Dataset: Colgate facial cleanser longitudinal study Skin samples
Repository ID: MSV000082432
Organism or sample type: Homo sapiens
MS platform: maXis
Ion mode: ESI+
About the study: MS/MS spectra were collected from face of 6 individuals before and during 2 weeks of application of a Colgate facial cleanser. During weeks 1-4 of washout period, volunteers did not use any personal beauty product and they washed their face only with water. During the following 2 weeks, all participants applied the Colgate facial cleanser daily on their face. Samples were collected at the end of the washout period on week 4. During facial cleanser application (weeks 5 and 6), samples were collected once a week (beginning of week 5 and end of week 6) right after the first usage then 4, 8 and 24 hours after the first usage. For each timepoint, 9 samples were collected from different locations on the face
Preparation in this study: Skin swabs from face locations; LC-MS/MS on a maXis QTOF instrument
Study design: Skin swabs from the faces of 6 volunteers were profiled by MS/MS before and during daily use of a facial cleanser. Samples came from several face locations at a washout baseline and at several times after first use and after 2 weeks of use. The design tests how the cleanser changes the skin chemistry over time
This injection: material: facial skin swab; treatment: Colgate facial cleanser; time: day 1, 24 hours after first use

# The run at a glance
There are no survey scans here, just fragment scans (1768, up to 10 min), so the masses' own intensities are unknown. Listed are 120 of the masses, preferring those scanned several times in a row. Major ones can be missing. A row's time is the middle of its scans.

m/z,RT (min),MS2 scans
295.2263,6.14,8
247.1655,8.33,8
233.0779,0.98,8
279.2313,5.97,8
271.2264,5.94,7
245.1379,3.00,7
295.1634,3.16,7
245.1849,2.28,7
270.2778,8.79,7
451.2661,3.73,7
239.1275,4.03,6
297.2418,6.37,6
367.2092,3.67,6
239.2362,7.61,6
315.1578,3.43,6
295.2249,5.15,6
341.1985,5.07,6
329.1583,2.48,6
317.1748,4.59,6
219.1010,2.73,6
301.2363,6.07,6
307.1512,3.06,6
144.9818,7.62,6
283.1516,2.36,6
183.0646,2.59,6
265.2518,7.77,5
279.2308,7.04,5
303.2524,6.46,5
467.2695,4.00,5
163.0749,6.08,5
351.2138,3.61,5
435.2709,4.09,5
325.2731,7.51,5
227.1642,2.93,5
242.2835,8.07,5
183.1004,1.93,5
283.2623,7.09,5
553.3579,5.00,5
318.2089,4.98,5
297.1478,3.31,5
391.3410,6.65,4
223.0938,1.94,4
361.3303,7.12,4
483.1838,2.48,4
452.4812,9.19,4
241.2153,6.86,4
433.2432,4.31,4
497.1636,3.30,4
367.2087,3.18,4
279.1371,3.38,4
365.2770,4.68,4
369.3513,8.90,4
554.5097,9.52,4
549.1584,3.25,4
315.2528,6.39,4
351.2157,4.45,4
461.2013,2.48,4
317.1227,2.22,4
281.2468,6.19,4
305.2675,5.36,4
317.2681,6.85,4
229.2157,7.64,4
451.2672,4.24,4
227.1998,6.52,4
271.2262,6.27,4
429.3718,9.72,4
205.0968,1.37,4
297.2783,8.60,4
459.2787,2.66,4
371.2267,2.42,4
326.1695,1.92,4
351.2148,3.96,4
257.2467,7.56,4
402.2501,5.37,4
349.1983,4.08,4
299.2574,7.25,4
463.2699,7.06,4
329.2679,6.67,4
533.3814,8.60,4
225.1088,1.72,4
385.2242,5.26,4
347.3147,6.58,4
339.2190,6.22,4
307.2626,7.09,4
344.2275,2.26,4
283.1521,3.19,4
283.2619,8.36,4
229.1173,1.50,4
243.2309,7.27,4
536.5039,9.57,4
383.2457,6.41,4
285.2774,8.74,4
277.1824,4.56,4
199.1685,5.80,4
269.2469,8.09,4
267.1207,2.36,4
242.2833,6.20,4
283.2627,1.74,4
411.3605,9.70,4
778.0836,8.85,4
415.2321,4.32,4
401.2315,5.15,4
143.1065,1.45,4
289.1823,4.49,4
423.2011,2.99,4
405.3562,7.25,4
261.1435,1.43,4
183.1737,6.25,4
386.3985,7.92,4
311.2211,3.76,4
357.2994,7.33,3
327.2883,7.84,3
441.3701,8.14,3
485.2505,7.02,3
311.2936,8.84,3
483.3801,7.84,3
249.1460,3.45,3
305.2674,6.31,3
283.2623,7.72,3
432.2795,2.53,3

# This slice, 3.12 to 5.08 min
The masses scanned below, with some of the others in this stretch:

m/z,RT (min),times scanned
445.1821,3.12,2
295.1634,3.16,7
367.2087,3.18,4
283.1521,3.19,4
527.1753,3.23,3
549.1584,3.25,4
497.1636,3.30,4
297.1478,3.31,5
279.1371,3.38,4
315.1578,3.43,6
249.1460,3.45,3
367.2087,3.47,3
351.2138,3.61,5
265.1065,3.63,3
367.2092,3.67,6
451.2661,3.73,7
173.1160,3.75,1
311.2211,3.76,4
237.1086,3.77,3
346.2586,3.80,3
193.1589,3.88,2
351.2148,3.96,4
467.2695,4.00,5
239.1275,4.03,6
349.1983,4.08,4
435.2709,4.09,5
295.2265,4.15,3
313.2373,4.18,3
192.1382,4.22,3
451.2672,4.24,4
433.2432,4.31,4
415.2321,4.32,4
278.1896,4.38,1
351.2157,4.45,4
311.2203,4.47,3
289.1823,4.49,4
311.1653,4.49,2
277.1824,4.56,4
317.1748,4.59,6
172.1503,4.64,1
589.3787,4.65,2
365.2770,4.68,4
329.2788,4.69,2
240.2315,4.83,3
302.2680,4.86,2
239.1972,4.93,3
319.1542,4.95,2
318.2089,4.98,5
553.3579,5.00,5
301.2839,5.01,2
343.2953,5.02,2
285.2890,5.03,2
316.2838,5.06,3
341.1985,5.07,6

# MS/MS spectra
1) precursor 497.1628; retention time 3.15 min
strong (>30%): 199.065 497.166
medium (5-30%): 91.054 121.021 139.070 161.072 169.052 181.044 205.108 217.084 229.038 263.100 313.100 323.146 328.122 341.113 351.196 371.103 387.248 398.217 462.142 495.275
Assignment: Best ion formula, uncertain: C23H29O12+. This scan alone may not settle the call. Much of the strong signal is not assigned to this ion.

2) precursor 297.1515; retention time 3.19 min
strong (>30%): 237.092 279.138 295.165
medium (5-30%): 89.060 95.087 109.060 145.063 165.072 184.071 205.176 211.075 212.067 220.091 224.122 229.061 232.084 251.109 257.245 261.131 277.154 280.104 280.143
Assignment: Best ion formula, uncertain: C16H25O3S+.

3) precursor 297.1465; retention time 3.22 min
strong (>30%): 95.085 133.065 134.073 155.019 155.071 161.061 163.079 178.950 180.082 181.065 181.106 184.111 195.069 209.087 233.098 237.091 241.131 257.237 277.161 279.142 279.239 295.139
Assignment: Best ion formula, uncertain: C19H21O3+. This scan alone may not settle the call. Much of the strong signal is not assigned to this ion.

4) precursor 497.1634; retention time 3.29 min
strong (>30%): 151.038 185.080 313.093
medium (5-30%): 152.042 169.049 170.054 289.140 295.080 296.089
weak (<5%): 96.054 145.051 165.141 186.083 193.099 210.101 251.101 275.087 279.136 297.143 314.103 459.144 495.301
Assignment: C23H29O12+; most likely C23H28O12 as [M+H]+. No structure assigned.
Fragment ions: m/z 151.038 C8H7O3+ | m/z 169.049 C8H9O4+ | m/z 185.080 C9H13O4+ | m/z 295.080 C14H15O7+ | m/z 313.093 C14H17O8+
Ranked candidates for C23H28O12 [M+H]+: COc1cc(C(=O)OCC2OC(Oc3cc(OC)c(OC)c(OC)c3)C(O)C(O)C2O)ccc1O: 44% | none of these: 56%

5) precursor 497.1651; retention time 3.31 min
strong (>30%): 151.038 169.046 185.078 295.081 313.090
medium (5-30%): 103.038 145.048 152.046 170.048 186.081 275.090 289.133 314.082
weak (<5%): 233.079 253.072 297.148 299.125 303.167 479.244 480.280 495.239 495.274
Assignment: C23H29O12+; most likely C23H28O12 as [M+H]+. No structure assigned. Class: Tannins.
Fragment ions: m/z 103.038 C4H7O3+ | m/z 151.038 C8H7O3+ | m/z 233.079 C13H13O4+ | m/z 253.072 C12H13O6+ | m/z 275.090 C15H15O5+ | m/z 295.081 C14H15O7+ | m/z 297.148 C19H21O3+ | m/z 313.090 C14H17O8+
Ranked candidates for C23H28O12 [M+H]+: COc1cc(C(=O)OCC2OC(Oc3cc(OC)c(OC)c(OC)c3)C(O)C(O)C2O)ccc1O: 44% | none of these: 56%

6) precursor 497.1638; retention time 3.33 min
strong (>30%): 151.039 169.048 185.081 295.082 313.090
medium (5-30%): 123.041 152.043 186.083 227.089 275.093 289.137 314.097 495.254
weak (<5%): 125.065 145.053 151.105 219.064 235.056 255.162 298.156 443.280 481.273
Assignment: C23H29O12+; most likely C23H28O12 as [M+H]+. No structure assigned. Class: Tannins.
Fragment ions: m/z 151.039 C8H7O3+ | m/z 169.048 C8H9O4+ | m/z 185.081 C9H13O4+ | m/z 275.093 C15H15O5+ | m/z 295.082 C14H15O7+ | m/z 313.090 C14H17O8+
Ranked candidates for C23H28O12 [M+H]+: COc1cc(C(=O)OCC2OC(Oc3cc(OC)c(OC)c(OC)c3)C(O)C(O)C2O)ccc1O: 44% | none of these: 56%

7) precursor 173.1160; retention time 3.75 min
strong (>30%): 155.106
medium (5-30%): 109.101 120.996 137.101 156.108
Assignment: C9H17O3+; most likely C9H16O3 as [M+H]+. No structure assigned.
Fragment ions: m/z 109.101 C8H13+ (CH2O2 + H2O lost) | m/z 155.106 C9H15O2+ (H2O lost)

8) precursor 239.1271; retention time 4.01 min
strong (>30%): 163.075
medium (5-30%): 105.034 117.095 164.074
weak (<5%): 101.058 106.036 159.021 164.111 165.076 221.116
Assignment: C13H19O4+; most likely C13H18O4 as [M+H]+. No structure assigned.
Fragment ions: m/z 105.034 C7H5O+ | m/z 163.075 C10H11O2+ (C3H8O2 lost)

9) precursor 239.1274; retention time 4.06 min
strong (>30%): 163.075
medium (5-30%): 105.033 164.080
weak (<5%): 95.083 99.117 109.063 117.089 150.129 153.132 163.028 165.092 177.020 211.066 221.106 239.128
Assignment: C13H19O4+; most likely C13H18O4 as [M+H]+. No structure assigned.
Fragment ions: m/z 105.033 C7H5O+ | m/z 163.075 C10H11O2+ (C3H8O2 lost) | m/z 239.128 precursor

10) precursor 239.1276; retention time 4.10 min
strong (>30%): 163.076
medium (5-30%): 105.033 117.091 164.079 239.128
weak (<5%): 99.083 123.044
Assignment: C13H19O4+; most likely C13H18O4 as [M+H]+. No structure assigned. Class: Benzene and substituted derivatives.
Fragment ions: m/z 105.033 C7H5O+ | m/z 117.091 C6H13O2+ | m/z 163.076 C10H11O2+ (C3H8O2 lost) | m/z 239.128 precursor

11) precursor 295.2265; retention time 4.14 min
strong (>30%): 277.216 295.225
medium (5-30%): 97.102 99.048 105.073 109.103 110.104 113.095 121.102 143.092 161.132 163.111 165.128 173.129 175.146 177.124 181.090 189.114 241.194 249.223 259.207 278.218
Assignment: The ion is C18H31O3+.
Fragment ions: m/z 97.102 C7H13+ | m/z 113.095 C7H13O+ | m/z 121.102 C9H13+ | m/z 161.132 C12H17+ | m/z 163.111 C11H15O+ | m/z 165.128 C11H17O+ | m/z 241.194 C18H25+ (3 H2O lost) | m/z 259.207 C18H27O+ (2 H2O lost) | m/z 277.216 C18H29O2+ (H2O lost) | m/z 295.225 precursor

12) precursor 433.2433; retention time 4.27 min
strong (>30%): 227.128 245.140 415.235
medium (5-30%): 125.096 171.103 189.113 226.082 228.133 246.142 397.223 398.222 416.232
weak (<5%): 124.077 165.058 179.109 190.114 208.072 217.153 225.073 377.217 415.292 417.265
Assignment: Best ion formula, uncertain: C21H37O9+.
Fragment ions: m/z 125.096 C8H13O+ | m/z 171.103 C9H15O3+ | m/z 189.113 C9H17O4+ | m/z 227.128 C12H19O4+ | m/z 245.140 C12H21O5+ | m/z 397.223 C21H33O7+ (2 H2O lost) | m/z 415.235 C21H35O8+ (H2O lost)

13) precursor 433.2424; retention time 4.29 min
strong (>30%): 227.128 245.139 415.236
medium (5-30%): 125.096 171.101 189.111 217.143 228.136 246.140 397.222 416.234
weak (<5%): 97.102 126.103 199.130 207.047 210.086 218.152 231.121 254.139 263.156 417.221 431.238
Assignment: Best ion formula, uncertain: C21H37O9+.
Fragment ions: m/z 125.096 C8H13O+ | m/z 171.101 C9H15O3+ | m/z 189.111 C9H17O4+ | m/z 217.143 C11H21O4+ | m/z 227.128 C12H19O4+ | m/z 245.139 C12H21O5+ | m/z 397.222 C21H33O7+ (2 H2O lost)

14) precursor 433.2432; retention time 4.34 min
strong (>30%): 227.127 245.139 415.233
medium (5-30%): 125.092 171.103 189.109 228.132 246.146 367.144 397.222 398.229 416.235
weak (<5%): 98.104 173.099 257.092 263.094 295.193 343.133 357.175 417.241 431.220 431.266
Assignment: Best ion formula, uncertain: C21H37O9+.
Fragment ions: m/z 227.127 C12H19O4+ | m/z 245.139 C12H21O5+ | m/z 397.222 C21H33O7+ (2 H2O lost) | m/z 415.233 C21H35O8+ (H2O lost)

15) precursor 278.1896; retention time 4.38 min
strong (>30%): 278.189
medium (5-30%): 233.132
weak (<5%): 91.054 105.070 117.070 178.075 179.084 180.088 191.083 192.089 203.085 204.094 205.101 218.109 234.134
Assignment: The ion is C20H24N+.
Fragment ions: m/z 91.054 C7H7+ | m/z 105.070 C8H9+ | m/z 117.070 C9H9+ | m/z 179.084 C14H11+ (C6H13N lost) | m/z 205.101 C16H13+ (C4H11N lost) | m/z 233.132 C18H17+ (C2H7N lost) | m/z 278.189 precursor

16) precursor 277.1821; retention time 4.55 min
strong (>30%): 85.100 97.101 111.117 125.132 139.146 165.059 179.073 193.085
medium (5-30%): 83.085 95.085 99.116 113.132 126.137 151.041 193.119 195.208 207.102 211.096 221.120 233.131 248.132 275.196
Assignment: The ion is C14H29O3S+.
Fragment ions: m/z 83.085 C6H11+ | m/z 85.100 C6H13+ | m/z 95.085 C7H11+ | m/z 97.101 C7H13+ | m/z 99.116 C7H15+ | m/z 111.117 C8H15+ | m/z 113.132 C8H17+ | m/z 125.132 C9H17+ | m/z 151.041 C5H11O3S+ | m/z 165.059 C6H13O3S+ | m/z 179.073 C7H15O3S+ (C7H14 lost) | m/z 221.120 C10H21O3S+ (C4H8 lost)

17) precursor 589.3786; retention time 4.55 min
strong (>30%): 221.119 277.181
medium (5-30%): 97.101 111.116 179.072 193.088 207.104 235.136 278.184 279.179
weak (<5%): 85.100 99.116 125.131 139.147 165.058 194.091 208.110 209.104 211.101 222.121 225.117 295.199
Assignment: The ion is C28H61O8S2+.
Fragment ions: m/z 97.101 C7H13+ | m/z 111.116 C8H15+ | m/z 125.131 C9H17+ | m/z 179.072 C7H15O3S+ | m/z 193.088 C8H17O3S+ | m/z 207.104 C9H19O3S+ | m/z 221.119 C10H21O3S+ | m/z 235.136 C11H23O3S+

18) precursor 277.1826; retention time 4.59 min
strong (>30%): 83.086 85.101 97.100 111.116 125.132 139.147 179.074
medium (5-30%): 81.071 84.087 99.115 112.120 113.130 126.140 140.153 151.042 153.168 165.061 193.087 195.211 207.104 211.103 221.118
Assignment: The ion is C14H29O3S+.
Fragment ions: m/z 81.071 C6H9+ | m/z 83.086 C6H11+ | m/z 85.101 C6H13+ | m/z 97.100 C7H13+ | m/z 111.116 C8H15+ | m/z 125.132 C9H17+ | m/z 139.147 C10H19+ | m/z 151.042 C5H11O3S+ | m/z 179.074 C7H15O3S+ (C7H14 lost) | m/z 195.211 C14H27+ (H2O3S lost) | m/z 207.104 C9H19O3S+ (C5H10 lost)

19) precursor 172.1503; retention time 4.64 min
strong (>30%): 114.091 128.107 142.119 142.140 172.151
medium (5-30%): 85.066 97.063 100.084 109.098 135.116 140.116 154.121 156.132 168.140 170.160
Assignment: Neutral losses: CH2O to 142.140.

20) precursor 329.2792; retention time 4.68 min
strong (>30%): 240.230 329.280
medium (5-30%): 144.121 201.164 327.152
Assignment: The ion is C18H37N2O3+.
Fragment ions: m/z 201.164 C15H21+ | m/z 240.230 C15H30NO+ (C3H7NO2 lost) | m/z 329.280 precursor

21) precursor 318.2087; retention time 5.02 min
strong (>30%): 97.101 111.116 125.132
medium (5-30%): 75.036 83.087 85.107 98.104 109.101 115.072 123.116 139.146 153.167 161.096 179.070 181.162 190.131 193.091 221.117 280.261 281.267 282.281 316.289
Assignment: Best ion formula, uncertain: C16H32NO3S+.
Fragment ions: m/z 97.101 C7H13+ | m/z 109.101 C8H13+ | m/z 111.116 C8H15+ | m/z 123.116 C9H15+ | m/z 125.132 C9H17+ | m/z 161.096 C11H13O+

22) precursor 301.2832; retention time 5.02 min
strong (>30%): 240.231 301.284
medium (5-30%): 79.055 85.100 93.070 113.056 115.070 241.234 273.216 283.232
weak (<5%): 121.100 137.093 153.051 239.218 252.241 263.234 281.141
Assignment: Likely lauramidopropyl dimethylamine oxide, CCCCCCCCCCCC(=O)NCCC[N+](C)(C)[O-] or a close isomer (C17H36N2O2, [M+H]+). This scan alone may not settle the call.
Fragment ions: m/z 79.055 C6H7+ | m/z 85.100 C6H13+ | m/z 93.070 C7H9+ | m/z 121.100 C9H13+ | m/z 240.231 C15H30NO+ (C2H7NO lost) | m/z 301.284 precursor

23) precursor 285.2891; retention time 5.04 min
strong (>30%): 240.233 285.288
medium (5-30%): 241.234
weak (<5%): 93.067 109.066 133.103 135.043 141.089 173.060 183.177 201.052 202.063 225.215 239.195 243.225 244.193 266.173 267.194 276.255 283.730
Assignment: Likely N-[3-(Dimethylamino)propyl]dodecanamide, CCCCCCCCCCCC(=O)NCCCN(C)C or a close isomer (C17H36N2O, [M+H]+). This scan alone may not settle the call.
Fragment ions: m/z 240.233 C15H30NO+ (C2H7N lost) | m/z 285.288 precursor

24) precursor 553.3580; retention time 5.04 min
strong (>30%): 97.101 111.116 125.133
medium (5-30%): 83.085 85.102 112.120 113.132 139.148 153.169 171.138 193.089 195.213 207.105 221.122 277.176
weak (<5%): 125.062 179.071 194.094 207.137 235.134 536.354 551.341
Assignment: Fragments with one fitting formula: 139.148 C10H19+, 125.133 C9H17+, 113.132 C8H17+, 111.116 C8H15+, 97.101 C7H13+, 85.102 C6H13+, 83.085 C6H11+.

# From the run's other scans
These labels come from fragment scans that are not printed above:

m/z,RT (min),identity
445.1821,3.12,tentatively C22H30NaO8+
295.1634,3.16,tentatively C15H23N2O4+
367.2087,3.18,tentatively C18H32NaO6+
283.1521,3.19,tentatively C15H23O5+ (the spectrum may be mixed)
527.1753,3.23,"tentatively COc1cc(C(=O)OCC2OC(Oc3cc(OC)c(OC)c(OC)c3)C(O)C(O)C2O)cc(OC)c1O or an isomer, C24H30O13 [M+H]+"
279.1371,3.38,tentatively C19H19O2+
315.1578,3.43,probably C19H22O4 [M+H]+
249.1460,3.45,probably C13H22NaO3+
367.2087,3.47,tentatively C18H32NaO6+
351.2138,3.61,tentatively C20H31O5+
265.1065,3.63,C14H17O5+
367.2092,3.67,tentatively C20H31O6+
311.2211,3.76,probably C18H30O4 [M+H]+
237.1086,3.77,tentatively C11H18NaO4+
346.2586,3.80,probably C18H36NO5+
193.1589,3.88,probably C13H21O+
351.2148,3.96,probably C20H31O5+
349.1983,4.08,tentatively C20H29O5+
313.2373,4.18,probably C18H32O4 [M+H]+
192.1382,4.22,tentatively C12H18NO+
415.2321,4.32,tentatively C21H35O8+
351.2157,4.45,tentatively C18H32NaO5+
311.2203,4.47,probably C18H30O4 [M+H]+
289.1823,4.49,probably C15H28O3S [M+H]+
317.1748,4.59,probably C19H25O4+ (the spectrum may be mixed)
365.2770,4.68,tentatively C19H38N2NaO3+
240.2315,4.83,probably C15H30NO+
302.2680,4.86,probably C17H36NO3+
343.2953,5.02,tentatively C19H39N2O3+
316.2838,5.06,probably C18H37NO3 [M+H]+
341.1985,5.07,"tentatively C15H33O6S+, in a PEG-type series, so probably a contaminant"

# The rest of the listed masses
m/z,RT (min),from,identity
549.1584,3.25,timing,probably [M+Na]+ of the molecule that gives 527.1753 (C24H30O13)
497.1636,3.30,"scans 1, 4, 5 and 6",probably C23H28O12 [M+H]+
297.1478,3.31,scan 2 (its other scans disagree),tentatively C16H25O3S+
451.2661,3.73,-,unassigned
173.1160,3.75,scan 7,probably C9H16O3 [M+H]+
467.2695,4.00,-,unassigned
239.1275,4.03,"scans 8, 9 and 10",probably C13H18O4 [M+H]+
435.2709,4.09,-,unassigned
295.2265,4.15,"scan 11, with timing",probably [M+H-H2O]+ of the molecule that gives 313.2373 (C18H32O4)
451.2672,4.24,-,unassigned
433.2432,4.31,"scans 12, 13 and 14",tentatively C21H37O9+
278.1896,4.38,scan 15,C20H24N+
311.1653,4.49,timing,probably [M+Na]+ of the molecule that gives 289.1823 (C15H28O3S)
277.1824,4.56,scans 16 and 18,C14H29O3S+
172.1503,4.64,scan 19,unassigned
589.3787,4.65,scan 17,C28H61O8S2+
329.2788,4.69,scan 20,C18H37N2O3+
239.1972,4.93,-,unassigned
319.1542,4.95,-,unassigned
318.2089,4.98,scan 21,tentatively C16H32NO3S+
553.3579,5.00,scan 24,unassigned
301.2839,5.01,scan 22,"likely lauramidopropyl dimethylamine oxide or an isomer, C17H36N2O2 [M+H]+, usually a lab contaminant"
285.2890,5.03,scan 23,"likely N-[3-(Dimethylamino)propyl]dodecanamide or an isomer, C17H36N2O [M+H]+, usually a lab contaminant"

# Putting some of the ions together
- At 3.23 min, 2 masses probably come from one molecule, tentatively COc1cc(C(=O)OCC2OC(Oc3cc(OC)c(OC)c(OC)c3)C(O)C(O)C2O)cc(OC)c1O or an isomer (C24H30O13): 527.1753 [M+H]+ and 549.1584 [M+Na]+.
- At 4.18 min, 2 masses probably come from one molecule, C18H32O4: 313.2373 [M+H]+ and 295.2265 [M+H-H2O]+.
- At 4.49 min, 2 masses probably come from one molecule, C15H28O3S: 289.1823 [M+H]+ and 311.1653 [M+Na]+.